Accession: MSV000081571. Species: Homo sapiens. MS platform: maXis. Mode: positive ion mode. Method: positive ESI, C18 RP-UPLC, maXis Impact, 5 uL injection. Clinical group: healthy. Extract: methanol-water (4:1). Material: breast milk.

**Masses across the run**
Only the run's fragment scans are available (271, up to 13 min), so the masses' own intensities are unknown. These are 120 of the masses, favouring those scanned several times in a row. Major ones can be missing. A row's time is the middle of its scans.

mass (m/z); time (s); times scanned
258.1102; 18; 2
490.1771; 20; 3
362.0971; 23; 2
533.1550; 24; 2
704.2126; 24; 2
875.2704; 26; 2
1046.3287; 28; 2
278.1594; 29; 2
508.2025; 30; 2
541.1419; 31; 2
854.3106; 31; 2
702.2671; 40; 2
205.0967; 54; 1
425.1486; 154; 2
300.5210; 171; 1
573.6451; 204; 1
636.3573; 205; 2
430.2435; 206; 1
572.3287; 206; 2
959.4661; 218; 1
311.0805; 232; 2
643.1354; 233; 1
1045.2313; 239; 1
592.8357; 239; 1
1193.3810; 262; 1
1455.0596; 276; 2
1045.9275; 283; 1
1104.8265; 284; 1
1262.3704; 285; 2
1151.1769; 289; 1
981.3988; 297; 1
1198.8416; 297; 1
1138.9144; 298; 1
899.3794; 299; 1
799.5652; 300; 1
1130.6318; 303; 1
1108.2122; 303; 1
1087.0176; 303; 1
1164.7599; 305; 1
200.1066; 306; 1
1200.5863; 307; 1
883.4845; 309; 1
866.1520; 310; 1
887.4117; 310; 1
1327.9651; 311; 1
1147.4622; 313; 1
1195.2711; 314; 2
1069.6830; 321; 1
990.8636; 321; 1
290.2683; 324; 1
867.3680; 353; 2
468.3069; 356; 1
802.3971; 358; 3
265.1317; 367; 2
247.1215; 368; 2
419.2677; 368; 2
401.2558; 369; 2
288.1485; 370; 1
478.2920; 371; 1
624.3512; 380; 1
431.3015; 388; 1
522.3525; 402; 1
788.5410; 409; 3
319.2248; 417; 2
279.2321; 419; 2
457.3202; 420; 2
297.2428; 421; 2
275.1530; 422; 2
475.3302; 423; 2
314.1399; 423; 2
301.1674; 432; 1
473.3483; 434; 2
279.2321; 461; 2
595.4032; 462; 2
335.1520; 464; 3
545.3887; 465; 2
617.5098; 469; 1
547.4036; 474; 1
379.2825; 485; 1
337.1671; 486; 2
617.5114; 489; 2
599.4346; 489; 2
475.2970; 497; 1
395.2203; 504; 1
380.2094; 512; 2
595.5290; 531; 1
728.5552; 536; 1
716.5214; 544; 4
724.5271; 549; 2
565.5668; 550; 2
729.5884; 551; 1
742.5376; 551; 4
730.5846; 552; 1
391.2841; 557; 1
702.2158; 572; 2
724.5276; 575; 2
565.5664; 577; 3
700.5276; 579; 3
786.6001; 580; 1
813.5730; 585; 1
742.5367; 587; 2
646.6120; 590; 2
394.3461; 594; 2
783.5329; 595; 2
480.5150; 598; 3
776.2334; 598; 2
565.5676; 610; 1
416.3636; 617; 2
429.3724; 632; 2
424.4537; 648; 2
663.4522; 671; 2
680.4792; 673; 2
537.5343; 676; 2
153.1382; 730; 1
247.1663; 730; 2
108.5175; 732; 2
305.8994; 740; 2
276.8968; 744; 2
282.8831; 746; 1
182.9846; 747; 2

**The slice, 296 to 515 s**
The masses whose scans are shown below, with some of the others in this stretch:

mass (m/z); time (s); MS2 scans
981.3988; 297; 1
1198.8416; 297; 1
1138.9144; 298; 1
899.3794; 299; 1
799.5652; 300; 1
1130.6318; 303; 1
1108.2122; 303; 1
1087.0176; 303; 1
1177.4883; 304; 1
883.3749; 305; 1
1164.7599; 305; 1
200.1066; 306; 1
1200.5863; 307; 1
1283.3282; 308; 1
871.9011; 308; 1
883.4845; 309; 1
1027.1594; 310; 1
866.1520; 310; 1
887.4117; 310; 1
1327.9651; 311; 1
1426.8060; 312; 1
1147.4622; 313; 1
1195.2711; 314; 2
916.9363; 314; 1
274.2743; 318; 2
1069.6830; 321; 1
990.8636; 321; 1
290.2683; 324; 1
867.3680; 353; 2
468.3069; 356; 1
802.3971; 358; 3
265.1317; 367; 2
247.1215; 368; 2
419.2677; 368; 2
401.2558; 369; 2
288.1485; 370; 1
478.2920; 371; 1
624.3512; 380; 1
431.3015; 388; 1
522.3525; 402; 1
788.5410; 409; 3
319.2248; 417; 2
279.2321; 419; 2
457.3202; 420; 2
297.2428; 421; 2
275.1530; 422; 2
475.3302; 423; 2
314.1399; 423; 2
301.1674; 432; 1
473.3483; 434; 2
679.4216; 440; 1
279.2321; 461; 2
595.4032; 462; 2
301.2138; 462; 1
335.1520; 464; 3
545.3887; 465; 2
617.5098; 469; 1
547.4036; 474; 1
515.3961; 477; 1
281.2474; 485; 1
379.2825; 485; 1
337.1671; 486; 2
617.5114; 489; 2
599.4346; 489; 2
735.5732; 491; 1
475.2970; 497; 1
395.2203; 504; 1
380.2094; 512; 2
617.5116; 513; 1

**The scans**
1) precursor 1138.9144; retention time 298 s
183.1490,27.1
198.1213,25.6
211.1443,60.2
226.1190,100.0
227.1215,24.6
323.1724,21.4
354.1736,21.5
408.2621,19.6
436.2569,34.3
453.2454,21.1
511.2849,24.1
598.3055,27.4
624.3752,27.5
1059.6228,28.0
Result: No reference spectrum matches. No confident formula.

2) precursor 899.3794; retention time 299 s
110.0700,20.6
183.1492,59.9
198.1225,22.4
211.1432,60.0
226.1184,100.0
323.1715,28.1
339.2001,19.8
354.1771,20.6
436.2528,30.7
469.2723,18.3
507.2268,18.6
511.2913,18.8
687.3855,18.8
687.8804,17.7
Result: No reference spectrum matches. No confident formula.

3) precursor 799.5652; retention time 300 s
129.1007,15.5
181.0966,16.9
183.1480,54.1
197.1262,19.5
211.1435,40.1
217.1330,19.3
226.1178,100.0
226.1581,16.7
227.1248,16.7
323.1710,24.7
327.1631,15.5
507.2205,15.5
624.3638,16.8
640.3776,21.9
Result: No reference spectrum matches. No confident formula.

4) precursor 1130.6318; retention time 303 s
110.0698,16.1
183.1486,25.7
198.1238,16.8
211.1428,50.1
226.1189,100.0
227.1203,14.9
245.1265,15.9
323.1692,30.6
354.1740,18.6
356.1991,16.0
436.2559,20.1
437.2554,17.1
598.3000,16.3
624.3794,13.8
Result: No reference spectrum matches. No confident formula.

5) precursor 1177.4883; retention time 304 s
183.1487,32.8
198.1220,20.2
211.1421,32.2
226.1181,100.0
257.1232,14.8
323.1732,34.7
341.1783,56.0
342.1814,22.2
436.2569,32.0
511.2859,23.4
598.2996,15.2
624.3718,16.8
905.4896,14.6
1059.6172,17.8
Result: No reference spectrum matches. No confident formula.

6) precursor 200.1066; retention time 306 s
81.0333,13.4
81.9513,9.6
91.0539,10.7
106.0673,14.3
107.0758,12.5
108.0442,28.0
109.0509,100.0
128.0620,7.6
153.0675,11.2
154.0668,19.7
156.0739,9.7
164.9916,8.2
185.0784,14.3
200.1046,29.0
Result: Ion C13H14NO+, likely [M+H]+ of C13H13NO; structure open.

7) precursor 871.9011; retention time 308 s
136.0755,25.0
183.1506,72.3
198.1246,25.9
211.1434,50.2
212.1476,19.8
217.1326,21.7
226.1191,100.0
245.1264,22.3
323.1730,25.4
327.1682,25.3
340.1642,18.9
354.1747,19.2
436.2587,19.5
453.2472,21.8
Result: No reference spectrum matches. No confident formula.

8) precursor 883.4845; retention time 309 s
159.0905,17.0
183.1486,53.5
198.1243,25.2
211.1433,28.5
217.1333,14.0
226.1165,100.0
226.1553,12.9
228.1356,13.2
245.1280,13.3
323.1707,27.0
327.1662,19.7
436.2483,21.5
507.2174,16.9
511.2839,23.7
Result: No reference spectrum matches. No confident formula.

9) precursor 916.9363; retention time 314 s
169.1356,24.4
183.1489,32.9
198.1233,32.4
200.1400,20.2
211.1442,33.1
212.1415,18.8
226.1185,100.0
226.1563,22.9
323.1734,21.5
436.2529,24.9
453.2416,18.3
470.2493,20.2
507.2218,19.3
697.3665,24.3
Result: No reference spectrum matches. No confident formula.

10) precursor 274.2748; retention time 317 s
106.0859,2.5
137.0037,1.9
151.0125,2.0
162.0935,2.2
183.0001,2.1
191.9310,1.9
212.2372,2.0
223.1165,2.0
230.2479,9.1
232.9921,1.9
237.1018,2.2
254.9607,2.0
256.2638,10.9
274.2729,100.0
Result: Best ion formula, uncertain: C16H36NO2+.

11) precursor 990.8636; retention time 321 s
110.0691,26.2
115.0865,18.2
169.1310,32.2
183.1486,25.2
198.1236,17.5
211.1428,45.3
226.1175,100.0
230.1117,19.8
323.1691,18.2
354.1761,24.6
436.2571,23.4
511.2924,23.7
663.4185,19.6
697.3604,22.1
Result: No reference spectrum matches. No confident formula. Small ions: 115.0865 C5H11N2O+.

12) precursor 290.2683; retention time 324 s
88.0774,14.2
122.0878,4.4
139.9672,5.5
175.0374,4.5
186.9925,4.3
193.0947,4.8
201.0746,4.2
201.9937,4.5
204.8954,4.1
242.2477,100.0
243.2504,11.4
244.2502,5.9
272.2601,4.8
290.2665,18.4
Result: Best ion formula, uncertain: C16H36NO3+. This scan alone may not settle the call. Confidence 0.88.
Assigned peaks: 242.2477 = C15H32NO+ (CH4O2 lost) | 290.2665 = C16H36NO3+ (precursor)

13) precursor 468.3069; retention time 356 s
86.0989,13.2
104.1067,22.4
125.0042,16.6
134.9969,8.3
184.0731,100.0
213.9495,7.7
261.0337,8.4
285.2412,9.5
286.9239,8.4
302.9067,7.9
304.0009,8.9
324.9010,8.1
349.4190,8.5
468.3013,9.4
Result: Level 3: LPC 14:0 | C22H46NO7P | [M+H]+. Branching and the place of the chain on the backbone are not determined.
Assigned peaks: 104.1067 = C5H14NO+ | 184.0731 = C5H15NO4P+ | 285.2412 = C17H33O3+ (C5H14NO4P lost)

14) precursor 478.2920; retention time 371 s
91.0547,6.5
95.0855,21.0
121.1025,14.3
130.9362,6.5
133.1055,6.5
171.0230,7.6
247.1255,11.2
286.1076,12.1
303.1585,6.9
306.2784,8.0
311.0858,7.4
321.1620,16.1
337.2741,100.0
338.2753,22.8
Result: Level 3: LPE 18:2 | C23H44NO7P | [M+H]+.
Assigned peaks: 91.0547 = C7H7+ | 95.0855 = C7H11+ | 306.2784 = C20H36NO+ (C3H9O6P lost) | 337.2741 = C21H37O3+ (C2H8NO4P lost)

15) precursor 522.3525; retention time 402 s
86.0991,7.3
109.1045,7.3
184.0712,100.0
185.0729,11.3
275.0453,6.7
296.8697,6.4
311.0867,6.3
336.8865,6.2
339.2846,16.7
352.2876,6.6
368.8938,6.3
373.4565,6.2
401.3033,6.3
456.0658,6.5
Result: Composition C26H53NO7P+; not identified further. This scan alone may not settle the call.

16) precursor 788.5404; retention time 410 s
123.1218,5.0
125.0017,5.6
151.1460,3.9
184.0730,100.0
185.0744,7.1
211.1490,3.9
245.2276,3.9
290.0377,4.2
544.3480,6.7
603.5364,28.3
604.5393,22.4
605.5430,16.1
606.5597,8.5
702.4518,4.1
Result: Ion C42H79NO10P+, likely [M+H]+ of C42H78NO10P; structure open. Confidence 0.92. Likely class: Glycerophospholipids.
Assigned peaks: 184.0730 = C5H15NO4P+ | 603.5364 = C39H71O4+ (C3H8NO6P lost) | 604.5393 = C35H75NO4P+ (C7H4O6 lost)

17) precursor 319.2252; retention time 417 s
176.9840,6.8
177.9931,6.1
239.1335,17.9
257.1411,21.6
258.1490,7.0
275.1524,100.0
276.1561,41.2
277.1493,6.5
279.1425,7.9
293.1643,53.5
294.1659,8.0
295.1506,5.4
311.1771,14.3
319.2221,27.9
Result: Best ion formula, uncertain: C18H32NaO3+. This ion alone may not settle the call. Some main peaks are unassigned, so the spectrum may be mixed.

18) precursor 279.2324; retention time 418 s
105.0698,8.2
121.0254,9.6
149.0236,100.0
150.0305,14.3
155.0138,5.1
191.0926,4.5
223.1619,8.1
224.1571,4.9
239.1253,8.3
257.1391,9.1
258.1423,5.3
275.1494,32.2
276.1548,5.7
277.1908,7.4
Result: Best ion formula, uncertain: C18H31O2+. This scan alone may not settle the call. Some main peaks are unassigned, so the spectrum may be mixed.

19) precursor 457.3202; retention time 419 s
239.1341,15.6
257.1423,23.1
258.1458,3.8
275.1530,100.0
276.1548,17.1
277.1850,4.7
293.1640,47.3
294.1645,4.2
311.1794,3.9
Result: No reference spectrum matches. Formula candidates: C23H45N4O3S+ 0.13.

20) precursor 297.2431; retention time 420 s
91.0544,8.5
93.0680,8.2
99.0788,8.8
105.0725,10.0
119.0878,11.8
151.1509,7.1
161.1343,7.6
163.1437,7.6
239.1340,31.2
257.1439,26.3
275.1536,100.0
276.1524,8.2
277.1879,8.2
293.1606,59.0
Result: Composition C18H33O3+; not identified further. This scan alone may not settle the call. Some main peaks are unassigned, so the spectrum may be mixed.

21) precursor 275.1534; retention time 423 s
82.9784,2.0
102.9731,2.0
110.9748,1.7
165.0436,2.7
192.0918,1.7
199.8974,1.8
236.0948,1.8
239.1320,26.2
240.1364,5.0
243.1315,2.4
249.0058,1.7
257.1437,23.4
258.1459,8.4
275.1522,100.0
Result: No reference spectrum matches. No confident formula. Neutral losses: H2O to 257.1437, 2 H2O to 239.1320.

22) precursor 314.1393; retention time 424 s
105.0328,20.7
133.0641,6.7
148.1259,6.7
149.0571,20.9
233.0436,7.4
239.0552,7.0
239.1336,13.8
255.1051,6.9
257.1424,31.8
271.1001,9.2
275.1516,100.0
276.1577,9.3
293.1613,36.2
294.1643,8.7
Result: Best ion formula, uncertain: C18H20NO4+. This scan alone may not settle the call. Some main peaks are unassigned, so the spectrum may be mixed.

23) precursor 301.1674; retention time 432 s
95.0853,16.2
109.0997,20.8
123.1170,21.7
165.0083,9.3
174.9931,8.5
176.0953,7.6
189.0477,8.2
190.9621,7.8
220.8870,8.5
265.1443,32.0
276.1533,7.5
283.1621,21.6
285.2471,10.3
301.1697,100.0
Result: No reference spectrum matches. No confident formula. Small ions: 123.1170 C9H15+, 95.0853 C7H11+.

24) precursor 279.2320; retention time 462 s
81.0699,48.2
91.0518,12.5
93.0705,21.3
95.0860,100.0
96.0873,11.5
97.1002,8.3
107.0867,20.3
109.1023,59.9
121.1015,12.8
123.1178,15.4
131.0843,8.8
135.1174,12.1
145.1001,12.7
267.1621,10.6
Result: Composition C18H31O2+; not identified further. This scan alone may not settle the call. Confidence 0.98.
Assigned peaks: 81.0699 = C6H9+ (C12H22O2 lost) | 93.0705 = C7H9+ (C11H22O2 lost) | 95.0860 = C7H11+ (C11H20O2 lost) | 97.1002 = C7H13+ (C11H18O2 lost) | 121.1015 = C9H13+ (C9H18O2 lost) | 135.1174 = C10H15+ (C8H16O2 lost) | 145.1001 = C11H13+

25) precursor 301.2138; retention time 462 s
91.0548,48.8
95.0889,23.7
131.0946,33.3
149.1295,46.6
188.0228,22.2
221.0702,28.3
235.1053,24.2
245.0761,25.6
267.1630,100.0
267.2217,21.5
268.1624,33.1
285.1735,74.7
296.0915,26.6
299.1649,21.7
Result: Best ion formula, uncertain: C18H30NaO2+. This scan alone may not settle the call. Some main peaks are unassigned, so the spectrum may be mixed.

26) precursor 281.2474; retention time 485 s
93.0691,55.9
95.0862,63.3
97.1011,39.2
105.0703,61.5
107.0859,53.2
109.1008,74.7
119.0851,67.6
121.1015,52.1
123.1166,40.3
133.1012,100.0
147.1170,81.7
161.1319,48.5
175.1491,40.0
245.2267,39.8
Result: Composition C18H33O2+; not identified further. Confidence 1.00. Likely class: Fatty Acyls.
Assigned peaks: 93.0691 = C7H9+ (C11H24O2 lost) | 95.0862 = C7H11+ (C11H22O2 lost) | 97.1011 = C7H13+ (C11H20O2 lost) | 105.0703 = C8H9+ | 107.0859 = C8H11+ (C10H22O2 lost) | 109.1008 = C8H13+ (C10H20O2 lost) | 119.0851 = C9H11+ | 121.1015 = C9H13+ (C9H20O2 lost) | 123.1166 = C9H15+ (C9H18O2 lost) | 133.1012 = C10H13+ | 147.1170 = C11H15+ | 245.2267 = C18H29+ (2 H2O lost)

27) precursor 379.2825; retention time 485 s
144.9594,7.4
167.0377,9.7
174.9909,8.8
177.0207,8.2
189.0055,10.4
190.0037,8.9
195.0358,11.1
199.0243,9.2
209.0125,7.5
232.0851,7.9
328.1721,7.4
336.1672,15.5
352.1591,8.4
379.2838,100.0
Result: Composition C21H40NaO4+; not identified further. This ion alone may not settle the call.

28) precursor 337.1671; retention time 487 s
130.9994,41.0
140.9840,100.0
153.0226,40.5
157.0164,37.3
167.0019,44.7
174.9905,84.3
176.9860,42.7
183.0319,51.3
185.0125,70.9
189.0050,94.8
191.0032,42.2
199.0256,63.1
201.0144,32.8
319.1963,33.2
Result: Likely metal adduct ion. Confidence 0.71.

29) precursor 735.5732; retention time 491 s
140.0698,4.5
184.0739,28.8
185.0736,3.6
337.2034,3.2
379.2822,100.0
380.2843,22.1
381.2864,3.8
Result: Composition C42H80NaO8+; not identified further. Confidence 0.95.

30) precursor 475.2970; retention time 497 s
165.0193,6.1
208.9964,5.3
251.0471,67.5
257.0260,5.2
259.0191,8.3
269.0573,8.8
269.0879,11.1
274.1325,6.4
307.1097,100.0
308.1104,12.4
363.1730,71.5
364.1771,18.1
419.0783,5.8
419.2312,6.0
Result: Ion C28H44O4P+, likely [M+H]+ of C28H43O4P; structure open. Confidence 0.87. Likely class: Organic phosphoric acids and derivatives.
Assigned peaks: 251.0471 = C12H12O4P+ | 307.1097 = C16H20O4P+ (C12H24 lost) | 363.1730 = C20H28O4P+ (C8H16 lost)

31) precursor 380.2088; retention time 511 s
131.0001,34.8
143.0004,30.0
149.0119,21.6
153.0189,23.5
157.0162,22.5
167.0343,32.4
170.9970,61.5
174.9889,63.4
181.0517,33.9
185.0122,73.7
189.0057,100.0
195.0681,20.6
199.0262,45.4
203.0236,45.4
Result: Likely metal adduct ion. Confidence 0.60.

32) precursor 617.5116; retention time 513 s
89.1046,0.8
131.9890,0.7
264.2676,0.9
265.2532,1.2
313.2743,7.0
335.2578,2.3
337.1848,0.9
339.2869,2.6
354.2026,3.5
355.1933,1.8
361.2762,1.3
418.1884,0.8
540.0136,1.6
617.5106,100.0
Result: Ion C37H70NaO5+, likely [M+Na]+ of C37H70O5; structure open. Confidence 0.76. Likely class: Glycerolipids.
Assigned peaks: 265.2532 = C18H33O+ | 313.2743 = C19H37O3+ | 335.2578 = C21H35O3+ | 339.2869 = C19H40NaO3+ | 617.5106 = C37H70NaO5+ (precursor)

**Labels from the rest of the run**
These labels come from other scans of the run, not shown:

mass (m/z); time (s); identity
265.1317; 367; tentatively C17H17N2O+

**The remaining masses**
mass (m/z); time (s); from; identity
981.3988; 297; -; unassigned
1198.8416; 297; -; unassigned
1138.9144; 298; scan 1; unassigned
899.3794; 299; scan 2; unassigned
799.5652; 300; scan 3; unassigned
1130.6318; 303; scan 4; unassigned
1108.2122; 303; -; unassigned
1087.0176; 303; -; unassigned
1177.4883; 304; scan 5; unassigned
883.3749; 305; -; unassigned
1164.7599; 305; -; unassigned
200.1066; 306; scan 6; probably C13H13NO [M+H]+
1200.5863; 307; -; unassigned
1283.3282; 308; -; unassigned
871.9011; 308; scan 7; unassigned
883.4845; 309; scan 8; unassigned
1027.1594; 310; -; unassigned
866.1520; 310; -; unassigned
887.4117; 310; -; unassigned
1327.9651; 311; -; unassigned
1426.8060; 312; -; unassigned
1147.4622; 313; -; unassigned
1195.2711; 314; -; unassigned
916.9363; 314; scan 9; unassigned
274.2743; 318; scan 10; tentatively C16H36NO2+
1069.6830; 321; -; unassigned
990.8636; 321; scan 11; unassigned
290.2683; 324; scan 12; tentatively C16H36NO3+
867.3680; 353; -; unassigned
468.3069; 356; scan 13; LPC 14:0, C22H46NO7P [M+H]+
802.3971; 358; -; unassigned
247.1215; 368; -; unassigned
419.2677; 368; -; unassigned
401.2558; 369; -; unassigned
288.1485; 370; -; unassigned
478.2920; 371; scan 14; LPE 18:2, C23H44NO7P [M+H]+
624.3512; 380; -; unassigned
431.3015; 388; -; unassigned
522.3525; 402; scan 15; probably C26H53NO7P+
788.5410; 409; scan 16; probably C42H78NO10P [M+H]+
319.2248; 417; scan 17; tentatively C18H32NaO3+ (the spectrum may be mixed)
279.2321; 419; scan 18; tentatively C18H31O2+ (the spectrum may be mixed)
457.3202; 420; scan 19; unassigned
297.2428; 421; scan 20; probably C18H33O3+ (the spectrum may be mixed)
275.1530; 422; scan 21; unassigned
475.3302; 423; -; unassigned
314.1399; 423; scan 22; tentatively C18H20NO4+ (the spectrum may be mixed)
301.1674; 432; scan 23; unassigned
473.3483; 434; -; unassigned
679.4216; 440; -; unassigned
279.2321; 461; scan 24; probably C18H31O2+
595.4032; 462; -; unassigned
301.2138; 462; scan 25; tentatively C18H30NaO2+ (the spectrum may be mixed)
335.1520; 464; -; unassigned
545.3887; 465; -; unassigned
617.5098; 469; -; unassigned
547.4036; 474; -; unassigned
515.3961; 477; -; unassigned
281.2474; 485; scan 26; C18H33O2+
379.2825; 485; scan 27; probably C21H40NaO4+
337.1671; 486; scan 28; probably a metal adduct ion
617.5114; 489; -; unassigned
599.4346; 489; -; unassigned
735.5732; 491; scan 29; C42H80NaO8+
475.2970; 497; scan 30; probably C28H43O4P [M+H]+
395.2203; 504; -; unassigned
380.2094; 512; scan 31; probably a metal adduct ion
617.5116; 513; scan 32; probably C37H70O5 [M+Na]+